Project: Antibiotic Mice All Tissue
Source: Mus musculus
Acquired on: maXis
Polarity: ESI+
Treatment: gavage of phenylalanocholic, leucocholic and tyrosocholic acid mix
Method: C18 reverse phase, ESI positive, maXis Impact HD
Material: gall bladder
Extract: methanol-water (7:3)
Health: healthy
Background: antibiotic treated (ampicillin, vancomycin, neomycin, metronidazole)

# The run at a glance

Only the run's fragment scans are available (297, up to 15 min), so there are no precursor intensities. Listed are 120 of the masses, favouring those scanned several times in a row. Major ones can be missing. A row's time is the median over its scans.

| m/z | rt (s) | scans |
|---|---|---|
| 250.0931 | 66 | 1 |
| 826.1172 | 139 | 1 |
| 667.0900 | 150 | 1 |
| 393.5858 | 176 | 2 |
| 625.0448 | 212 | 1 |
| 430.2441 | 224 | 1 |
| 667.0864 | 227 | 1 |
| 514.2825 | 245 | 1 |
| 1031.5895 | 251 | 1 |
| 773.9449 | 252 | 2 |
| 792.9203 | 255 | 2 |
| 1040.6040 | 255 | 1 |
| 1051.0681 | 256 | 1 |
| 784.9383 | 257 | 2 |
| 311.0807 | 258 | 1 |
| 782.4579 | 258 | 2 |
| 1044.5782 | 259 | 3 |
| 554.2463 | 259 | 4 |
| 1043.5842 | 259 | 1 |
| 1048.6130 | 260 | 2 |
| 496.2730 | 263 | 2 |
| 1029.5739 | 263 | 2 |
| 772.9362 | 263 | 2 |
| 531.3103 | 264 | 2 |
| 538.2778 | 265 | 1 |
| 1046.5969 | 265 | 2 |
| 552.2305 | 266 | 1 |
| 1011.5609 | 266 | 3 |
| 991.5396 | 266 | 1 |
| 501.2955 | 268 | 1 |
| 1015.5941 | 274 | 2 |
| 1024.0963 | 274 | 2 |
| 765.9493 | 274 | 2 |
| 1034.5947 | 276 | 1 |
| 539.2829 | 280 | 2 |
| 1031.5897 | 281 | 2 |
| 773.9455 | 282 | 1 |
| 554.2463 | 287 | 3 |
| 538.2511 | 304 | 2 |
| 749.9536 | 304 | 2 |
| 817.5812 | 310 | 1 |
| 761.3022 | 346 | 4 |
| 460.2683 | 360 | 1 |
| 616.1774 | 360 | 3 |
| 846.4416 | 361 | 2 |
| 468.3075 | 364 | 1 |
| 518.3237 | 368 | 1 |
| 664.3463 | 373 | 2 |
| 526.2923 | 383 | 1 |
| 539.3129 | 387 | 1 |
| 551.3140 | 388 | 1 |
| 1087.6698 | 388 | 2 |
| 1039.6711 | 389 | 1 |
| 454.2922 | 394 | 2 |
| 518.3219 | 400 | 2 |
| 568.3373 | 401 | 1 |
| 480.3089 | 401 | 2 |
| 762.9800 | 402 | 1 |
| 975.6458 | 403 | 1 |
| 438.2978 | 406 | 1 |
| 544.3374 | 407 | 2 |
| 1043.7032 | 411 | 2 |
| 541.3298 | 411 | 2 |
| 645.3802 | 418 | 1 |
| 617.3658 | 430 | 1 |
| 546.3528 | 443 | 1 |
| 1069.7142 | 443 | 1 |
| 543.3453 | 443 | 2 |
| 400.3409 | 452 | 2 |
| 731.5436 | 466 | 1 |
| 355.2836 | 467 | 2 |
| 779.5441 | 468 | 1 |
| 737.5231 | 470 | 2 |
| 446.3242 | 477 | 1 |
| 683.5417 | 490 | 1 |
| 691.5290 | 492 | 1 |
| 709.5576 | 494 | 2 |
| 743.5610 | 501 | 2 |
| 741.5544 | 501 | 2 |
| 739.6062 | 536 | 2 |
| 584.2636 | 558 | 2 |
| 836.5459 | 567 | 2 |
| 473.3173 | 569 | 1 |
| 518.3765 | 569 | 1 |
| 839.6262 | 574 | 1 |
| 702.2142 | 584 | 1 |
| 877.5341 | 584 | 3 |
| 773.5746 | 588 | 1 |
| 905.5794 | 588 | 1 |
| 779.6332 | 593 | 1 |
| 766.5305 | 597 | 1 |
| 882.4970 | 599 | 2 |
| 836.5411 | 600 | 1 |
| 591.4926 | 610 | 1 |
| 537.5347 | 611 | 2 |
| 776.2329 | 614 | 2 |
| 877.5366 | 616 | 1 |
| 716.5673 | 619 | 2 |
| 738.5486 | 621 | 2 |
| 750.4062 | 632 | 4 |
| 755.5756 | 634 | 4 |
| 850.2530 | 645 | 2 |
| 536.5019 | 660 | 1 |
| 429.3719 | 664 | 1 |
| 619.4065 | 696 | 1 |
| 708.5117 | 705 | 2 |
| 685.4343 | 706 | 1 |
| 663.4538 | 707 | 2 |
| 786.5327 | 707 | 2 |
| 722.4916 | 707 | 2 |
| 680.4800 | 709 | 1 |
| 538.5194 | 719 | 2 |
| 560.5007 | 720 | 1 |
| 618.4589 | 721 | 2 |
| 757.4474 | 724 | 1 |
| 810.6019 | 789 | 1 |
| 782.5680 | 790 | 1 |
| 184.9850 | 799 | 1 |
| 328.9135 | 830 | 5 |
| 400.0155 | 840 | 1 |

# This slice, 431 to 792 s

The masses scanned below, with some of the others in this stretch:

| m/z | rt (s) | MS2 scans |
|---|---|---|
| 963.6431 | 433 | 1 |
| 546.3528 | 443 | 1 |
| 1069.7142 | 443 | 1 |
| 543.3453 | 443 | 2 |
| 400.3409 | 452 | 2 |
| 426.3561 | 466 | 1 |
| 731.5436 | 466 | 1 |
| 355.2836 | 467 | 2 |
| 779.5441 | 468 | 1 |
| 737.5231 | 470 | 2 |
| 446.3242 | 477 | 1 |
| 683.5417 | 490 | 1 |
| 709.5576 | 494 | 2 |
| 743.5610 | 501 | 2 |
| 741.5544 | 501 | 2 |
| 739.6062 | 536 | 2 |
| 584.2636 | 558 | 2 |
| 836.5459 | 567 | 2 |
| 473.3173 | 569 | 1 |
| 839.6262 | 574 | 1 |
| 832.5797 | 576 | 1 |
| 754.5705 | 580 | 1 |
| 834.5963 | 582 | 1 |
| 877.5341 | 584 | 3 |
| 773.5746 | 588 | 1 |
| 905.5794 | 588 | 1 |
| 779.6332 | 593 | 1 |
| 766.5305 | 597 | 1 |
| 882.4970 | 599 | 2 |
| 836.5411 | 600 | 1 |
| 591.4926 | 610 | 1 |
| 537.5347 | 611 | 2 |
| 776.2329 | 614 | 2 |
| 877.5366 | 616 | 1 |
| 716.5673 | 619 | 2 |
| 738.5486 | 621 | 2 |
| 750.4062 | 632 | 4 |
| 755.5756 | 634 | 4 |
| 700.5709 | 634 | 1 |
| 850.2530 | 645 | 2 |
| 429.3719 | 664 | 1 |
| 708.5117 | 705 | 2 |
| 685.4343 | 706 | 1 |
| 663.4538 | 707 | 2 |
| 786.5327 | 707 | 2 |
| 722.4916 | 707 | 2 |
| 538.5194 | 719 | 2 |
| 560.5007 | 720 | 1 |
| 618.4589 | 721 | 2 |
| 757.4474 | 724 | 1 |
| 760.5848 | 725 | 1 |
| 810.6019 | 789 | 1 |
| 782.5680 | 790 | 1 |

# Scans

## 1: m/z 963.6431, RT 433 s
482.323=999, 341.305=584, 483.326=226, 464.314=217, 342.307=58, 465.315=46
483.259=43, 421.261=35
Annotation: Ion formula C46H97N2O14P2+; adduct and structure open.

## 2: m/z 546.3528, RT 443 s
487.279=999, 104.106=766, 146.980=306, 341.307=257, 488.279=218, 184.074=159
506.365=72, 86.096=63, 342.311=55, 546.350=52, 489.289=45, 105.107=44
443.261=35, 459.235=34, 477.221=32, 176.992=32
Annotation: C26H54NO7P, [M+Na]+: LPC 18:0 or an isomer (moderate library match).
Fragment ions:
- 546.350 C26H54NNaO7P+ (precursor)
- 487.279 C23H45NaO7P+
- 341.307 C24H39N+•
- 146.980 C2H5NaO4P+
- 104.106 C5H14NO+
- 86.096 C5H12N+

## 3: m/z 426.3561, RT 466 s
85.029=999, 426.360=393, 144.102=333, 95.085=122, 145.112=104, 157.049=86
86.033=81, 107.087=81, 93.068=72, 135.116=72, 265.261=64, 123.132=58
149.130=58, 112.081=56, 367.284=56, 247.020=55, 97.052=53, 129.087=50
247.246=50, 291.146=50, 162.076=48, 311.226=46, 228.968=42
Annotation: Lipid: CAR 18:1 (C25H47NO4, [M+H]+). The chain is known only by its carbons and double bonds.
Fragment ions:
- 426.360 C25H48NO4+ (precursor)
- 367.284 C22H39O4+
- 162.076 C6H12NO4+
- 157.049 C7H9O4+
- 144.102 C7H14NO2+
- 135.116 C10H15+
- 95.085 C7H11+
- 85.029 C4H5O2+

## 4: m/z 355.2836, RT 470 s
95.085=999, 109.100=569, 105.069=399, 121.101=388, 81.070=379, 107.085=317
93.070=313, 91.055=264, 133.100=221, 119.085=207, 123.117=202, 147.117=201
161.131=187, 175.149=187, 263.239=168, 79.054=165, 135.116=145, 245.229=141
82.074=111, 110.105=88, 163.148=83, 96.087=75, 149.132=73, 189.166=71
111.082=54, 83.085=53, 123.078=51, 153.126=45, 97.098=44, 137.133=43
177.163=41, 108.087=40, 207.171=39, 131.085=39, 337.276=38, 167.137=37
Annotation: Likely formula C21H38O4 ([M+H]+, ion C21H39O4+).
Fragment ions:
- 177.163 C13H21+
- 163.148 C12H19+
- 161.131 C12H17+
- 153.126 C10H17O+
- 149.132 C11H17+
- 147.117 C11H15+
- 135.116 C10H15+
- 133.100 C10H13+
- 123.117 C9H15+
- 121.101 C9H13+
- 119.085 C9H11+
- 109.100 C8H13+
- 107.085 C8H11+
- 105.069 C8H9+
- 95.085 C7H11+
- 93.070 C7H9+
- 91.055 C7H7+
- 83.085 C6H11+
- 81.070 C6H9+
- 79.054 C6H7+

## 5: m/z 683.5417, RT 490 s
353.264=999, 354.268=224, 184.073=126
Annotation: Ion formula C38H76NaO8+; adduct and structure open.
Fragment ions:
- 353.264 C19H38NaO4+

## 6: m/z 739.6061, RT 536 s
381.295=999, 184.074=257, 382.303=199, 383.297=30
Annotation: Ion formula C42H84NaO8+; adduct and structure open.
Fragment ions:
- 381.295 C21H42NaO4+

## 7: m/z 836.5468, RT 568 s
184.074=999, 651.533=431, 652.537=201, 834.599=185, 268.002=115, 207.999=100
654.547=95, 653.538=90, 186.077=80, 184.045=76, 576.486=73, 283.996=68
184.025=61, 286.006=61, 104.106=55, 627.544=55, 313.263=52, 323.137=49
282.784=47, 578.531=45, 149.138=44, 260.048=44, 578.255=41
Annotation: phosphatidylserine; PS 40:6; C46H78NO10P; [M+H]+.
Fragment ions:
- 651.533 C43H71O4+
- 207.999 C5H7NO6P+
- 184.045 C4H10NO7+

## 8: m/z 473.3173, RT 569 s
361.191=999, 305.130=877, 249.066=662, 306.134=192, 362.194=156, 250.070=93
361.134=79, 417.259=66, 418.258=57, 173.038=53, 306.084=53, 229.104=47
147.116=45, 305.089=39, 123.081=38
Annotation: Likely formula C29H45O3P ([M+H]+, ion C29H46O3P+). Class: Benzene and substituted derivatives.
Ranked candidates for C29H45O3P [M+H]+:
- CC(C)(C)c1ccc(OP(C)(=O)Oc2ccc(C(C)(C)C)cc2C(C)(C)C)c(C(C)(C)C)c1: 0.25
- bis(2,4-ditert-butylphenyl) methyl phosphite, COP(Oc1ccc(C(C)(C)C)cc1C(C)(C)C)Oc1ccc(C(C)(C)C)cc1C(C)(C)C: 0.14
- Cc1cc(C(C)(C)C)c(OP(O)Oc2ccc(C(C)(C)C)cc2C(C)(C)C)c(C(C)(C)C)c1: 0.11
- not listed: 0.50
Fragment ions:
- 361.191 C21H30O3P+
- 305.130 C17H22O3P+
- 249.066 C13H14O3P+
- 147.116 C11H15+

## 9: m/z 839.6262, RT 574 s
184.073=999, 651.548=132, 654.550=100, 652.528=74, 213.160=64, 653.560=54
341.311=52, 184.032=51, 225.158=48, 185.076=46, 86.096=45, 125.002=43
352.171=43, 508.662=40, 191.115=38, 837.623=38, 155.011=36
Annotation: Likely formula C47H84NO8P ([M+NH4]+, ion C47H88N2O8P+).
Fragment ions:
- 225.158 C12H21N2O2+
- 213.160 C11H21N2O2+
- 184.073 C5H15NO4P+
- 86.096 C5H12N+

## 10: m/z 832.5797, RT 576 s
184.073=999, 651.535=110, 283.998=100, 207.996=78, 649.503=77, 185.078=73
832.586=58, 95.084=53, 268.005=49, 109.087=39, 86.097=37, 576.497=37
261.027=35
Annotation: PC 40:7, C48H82NO8P, [M+H]+; phosphatidylcholine by its class-specific fragments. Only the total of carbons and double bonds is known.
Fragment ions:
- 832.586 C48H83NO8P+ (precursor)
- 184.073 C5H15NO4P+
- 95.084 C7H11+

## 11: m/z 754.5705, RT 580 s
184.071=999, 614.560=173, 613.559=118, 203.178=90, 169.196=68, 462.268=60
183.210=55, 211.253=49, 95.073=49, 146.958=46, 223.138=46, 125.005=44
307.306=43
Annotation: Best ion formula, uncertain: C43H81NO7P+.
Fragment ions:
- 614.560 C37H77NO3P+
- 203.178 C15H23+
- 183.210 C13H27+

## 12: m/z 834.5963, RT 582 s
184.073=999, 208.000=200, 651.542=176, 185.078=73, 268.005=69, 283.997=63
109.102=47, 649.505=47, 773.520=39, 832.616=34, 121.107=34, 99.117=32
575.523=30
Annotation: PC 40:6, C48H84NO8P, [M+H]+; phosphatidylcholine by its class-specific fragments.
Fragment ions:
- 651.542 C40H76O4P+
- 208.000 C5H7NO6P+
- 184.073 C5H15NO4P+

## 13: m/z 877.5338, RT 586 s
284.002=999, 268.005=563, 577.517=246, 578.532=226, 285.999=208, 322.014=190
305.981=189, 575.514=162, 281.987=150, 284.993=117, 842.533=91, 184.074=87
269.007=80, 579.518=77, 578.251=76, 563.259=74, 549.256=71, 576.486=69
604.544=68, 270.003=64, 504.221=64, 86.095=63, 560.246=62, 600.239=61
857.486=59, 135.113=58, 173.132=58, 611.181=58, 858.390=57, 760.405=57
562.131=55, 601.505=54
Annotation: Small ions: 173.132 C13H17+, 86.095 C5H12N+.

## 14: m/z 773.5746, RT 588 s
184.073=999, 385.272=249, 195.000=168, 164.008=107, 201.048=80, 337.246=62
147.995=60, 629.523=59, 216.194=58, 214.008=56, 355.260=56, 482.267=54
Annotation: Tentatively the lipid PC 34:3 (C42H78NO8P, [M+NH4]+). A better scan would help confirm this.
Fragment ions:
- 385.272 C25H37O3+
- 337.246 C19H33N2O3+
- 216.194 C12H26NO2+
- 184.073 C5H15NO4P+

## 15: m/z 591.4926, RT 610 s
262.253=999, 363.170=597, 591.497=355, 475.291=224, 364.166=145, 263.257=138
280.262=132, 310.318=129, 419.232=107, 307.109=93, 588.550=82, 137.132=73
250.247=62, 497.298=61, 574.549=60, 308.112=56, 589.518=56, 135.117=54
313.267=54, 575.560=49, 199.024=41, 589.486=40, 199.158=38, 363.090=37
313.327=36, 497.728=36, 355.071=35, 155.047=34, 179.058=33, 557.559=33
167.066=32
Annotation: Small ions: 137.132 C10H17+, 135.117 C10H15+.

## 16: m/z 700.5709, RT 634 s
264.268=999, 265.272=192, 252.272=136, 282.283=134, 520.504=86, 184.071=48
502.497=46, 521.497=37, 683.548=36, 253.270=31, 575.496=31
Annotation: The fragments point to hexosylceramide: HexCer 18:1;O2/16:0, C40H77NO8, [M+H]+.
Fragment ions:
- 520.504 C34H66NO2+
- 502.497 C34H64NO+
- 264.268 C18H34N+

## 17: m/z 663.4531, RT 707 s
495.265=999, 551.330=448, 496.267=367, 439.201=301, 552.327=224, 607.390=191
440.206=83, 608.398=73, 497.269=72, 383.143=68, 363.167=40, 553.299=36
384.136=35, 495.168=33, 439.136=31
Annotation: [M+H]+ of Tris(2,4-di-tert-butylphenyl)phosphate (C42H63O4P); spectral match. CC(C)(C)c1ccc(OP(=O)(Oc2ccc(C(C)(C)C)cc2C(C)(C)C)Oc2ccc(C(C)(C)C)cc2C(C)(C)C)c(C(C)(C)C)c1.
Fragment ions:
- 607.390 C38H56O4P+
- 495.265 C30H40O4P+
- 439.201 C26H32O4P+

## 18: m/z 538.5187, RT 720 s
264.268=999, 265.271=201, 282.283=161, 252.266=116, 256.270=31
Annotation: C34H67NO3, seen as [M+H]+: Cer 18:1;O2/16:0. Double-bond positions are not determined.
Fragment ions:
- 264.268 C18H34N+
- 252.266 C17H34N+

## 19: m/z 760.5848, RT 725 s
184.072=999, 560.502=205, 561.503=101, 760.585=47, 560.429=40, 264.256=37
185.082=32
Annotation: phosphatidylcholine; PC 34:1; C42H82NO8P; [M+H]+.
Fragment ions:
- 760.585 C42H83NO8P+ (precursor)
- 560.502 C36H66NO3+
- 184.072 C5H15NO4P+

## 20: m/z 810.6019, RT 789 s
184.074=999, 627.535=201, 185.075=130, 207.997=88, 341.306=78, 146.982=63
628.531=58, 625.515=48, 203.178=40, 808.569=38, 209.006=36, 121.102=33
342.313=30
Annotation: Likely formula C46H84NO8P ([M+H]+, ion C46H85NO8P+). Class: Glycerophospholipids.
Fragment ions:
- 203.178 C15H23+

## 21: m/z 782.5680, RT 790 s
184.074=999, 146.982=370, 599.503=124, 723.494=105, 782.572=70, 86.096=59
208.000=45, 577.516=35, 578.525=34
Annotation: Ion formula C42H82NNaO8P+; adduct and structure open.
Fragment ions:
- 782.572 C42H82NNaO8P+ (precursor)
- 723.494 C39H73NaO8P+
- 599.503 C39H67O4+
- 146.982 C4H4O4P+
- 86.096 C5H12N+

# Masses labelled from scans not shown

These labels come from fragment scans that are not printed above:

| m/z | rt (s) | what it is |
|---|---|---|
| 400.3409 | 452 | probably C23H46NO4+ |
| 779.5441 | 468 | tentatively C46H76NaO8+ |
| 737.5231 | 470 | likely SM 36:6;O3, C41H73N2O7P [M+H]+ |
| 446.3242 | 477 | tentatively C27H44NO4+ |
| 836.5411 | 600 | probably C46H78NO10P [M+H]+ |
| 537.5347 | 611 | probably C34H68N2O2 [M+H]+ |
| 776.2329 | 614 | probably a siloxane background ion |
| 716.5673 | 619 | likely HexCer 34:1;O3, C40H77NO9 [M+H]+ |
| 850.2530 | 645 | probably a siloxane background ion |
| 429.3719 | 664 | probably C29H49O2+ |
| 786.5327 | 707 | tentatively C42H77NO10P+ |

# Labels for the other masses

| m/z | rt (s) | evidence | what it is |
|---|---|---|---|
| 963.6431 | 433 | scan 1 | C46H97N2O14P2+ |
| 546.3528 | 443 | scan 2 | tentatively LPC 18:0 or an isomer, C26H54NO7P [M+Na]+ |
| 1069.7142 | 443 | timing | probably [2M+Na]+ of the molecule that gives 546.3528 (tentatively LPC 18:0 or an isomer) |
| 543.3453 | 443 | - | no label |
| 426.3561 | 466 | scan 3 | CAR 18:1, C25H47NO4 [M+H]+ |
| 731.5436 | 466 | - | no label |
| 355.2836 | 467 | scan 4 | probably C21H38O4 [M+H]+ |
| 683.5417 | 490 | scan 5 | C38H76NaO8+ |
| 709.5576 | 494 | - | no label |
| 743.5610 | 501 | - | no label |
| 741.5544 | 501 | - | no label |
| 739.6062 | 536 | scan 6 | C42H84NaO8+ |
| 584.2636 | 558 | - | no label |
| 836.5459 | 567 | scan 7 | PS 40:6, C46H78NO10P [M+H]+ |
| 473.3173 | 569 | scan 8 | probably C29H45O3P [M+H]+ |
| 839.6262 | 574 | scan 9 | probably C47H84NO8P [M+NH4]+ |
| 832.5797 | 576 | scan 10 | PC 40:7, C48H82NO8P [M+H]+ |
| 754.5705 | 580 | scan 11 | tentatively C43H81NO7P+ |
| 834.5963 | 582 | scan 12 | PC 40:6, C48H84NO8P [M+H]+ |
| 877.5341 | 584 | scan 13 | no label |
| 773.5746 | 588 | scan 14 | tentatively PC 34:3, C42H78NO8P [M+NH4]+ |
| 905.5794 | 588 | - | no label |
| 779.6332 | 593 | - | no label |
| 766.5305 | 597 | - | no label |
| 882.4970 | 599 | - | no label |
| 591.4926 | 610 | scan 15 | no label |
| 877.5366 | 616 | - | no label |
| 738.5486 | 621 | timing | probably [M+Na]+ of the molecule that gives 716.5673 (likely HexCer 34:1;O3) |
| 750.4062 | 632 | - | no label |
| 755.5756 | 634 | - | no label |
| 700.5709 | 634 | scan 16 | HexCer 18:1;O2/16:0, C40H77NO8 [M+H]+ |
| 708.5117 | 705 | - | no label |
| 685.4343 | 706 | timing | probably [M+Na]+ of the molecule that gives 663.4538 (putatively Tris(2,4-di-tert-butylphenyl)phosphate), usually a lab contaminant |
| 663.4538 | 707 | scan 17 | putatively Tris(2,4-di-tert-butylphenyl)phosphate, C42H63O4P [M+H]+, usually a lab contaminant |
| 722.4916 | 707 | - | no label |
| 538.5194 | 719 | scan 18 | putatively Cer 18:1;O2/16:0, C34H67NO3 [M+H]+ |
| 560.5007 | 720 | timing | probably [M+Na]+ of the molecule that gives 538.5194 (putatively Cer 18:1;O2/16:0) |
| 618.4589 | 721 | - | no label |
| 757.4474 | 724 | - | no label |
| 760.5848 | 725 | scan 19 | PC 34:1, C42H82NO8P [M+H]+ |
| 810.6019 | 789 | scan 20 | probably C46H84NO8P [M+H]+ |
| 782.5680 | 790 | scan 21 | C42H82NNaO8P+ |

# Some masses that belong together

- At 443 s, 2 masses probably come from one molecule, tentatively LPC 18:0 or an isomer (C26H54NO7P): 546.3528 [M+Na]+ and 1069.7142 [2M+Na]+.
- At 619 s, 2 masses probably come from one molecule, likely HexCer 34:1;O3 (C40H77NO9): 716.5673 [M+H]+ and 738.5486 [M+Na]+.
- At 707 s, 2 masses probably come from one molecule, putatively Tris(2,4-di-tert-butylphenyl)phosphate (C42H63O4P), usually a lab contaminant: 663.4538 [M+H]+ and 685.4343 [M+Na]+.
- At 719 s, 2 masses probably come from one molecule, putatively Cer 18:1;O2/16:0 (C34H67NO3): 538.5194 [M+H]+ and 560.5007 [M+Na]+.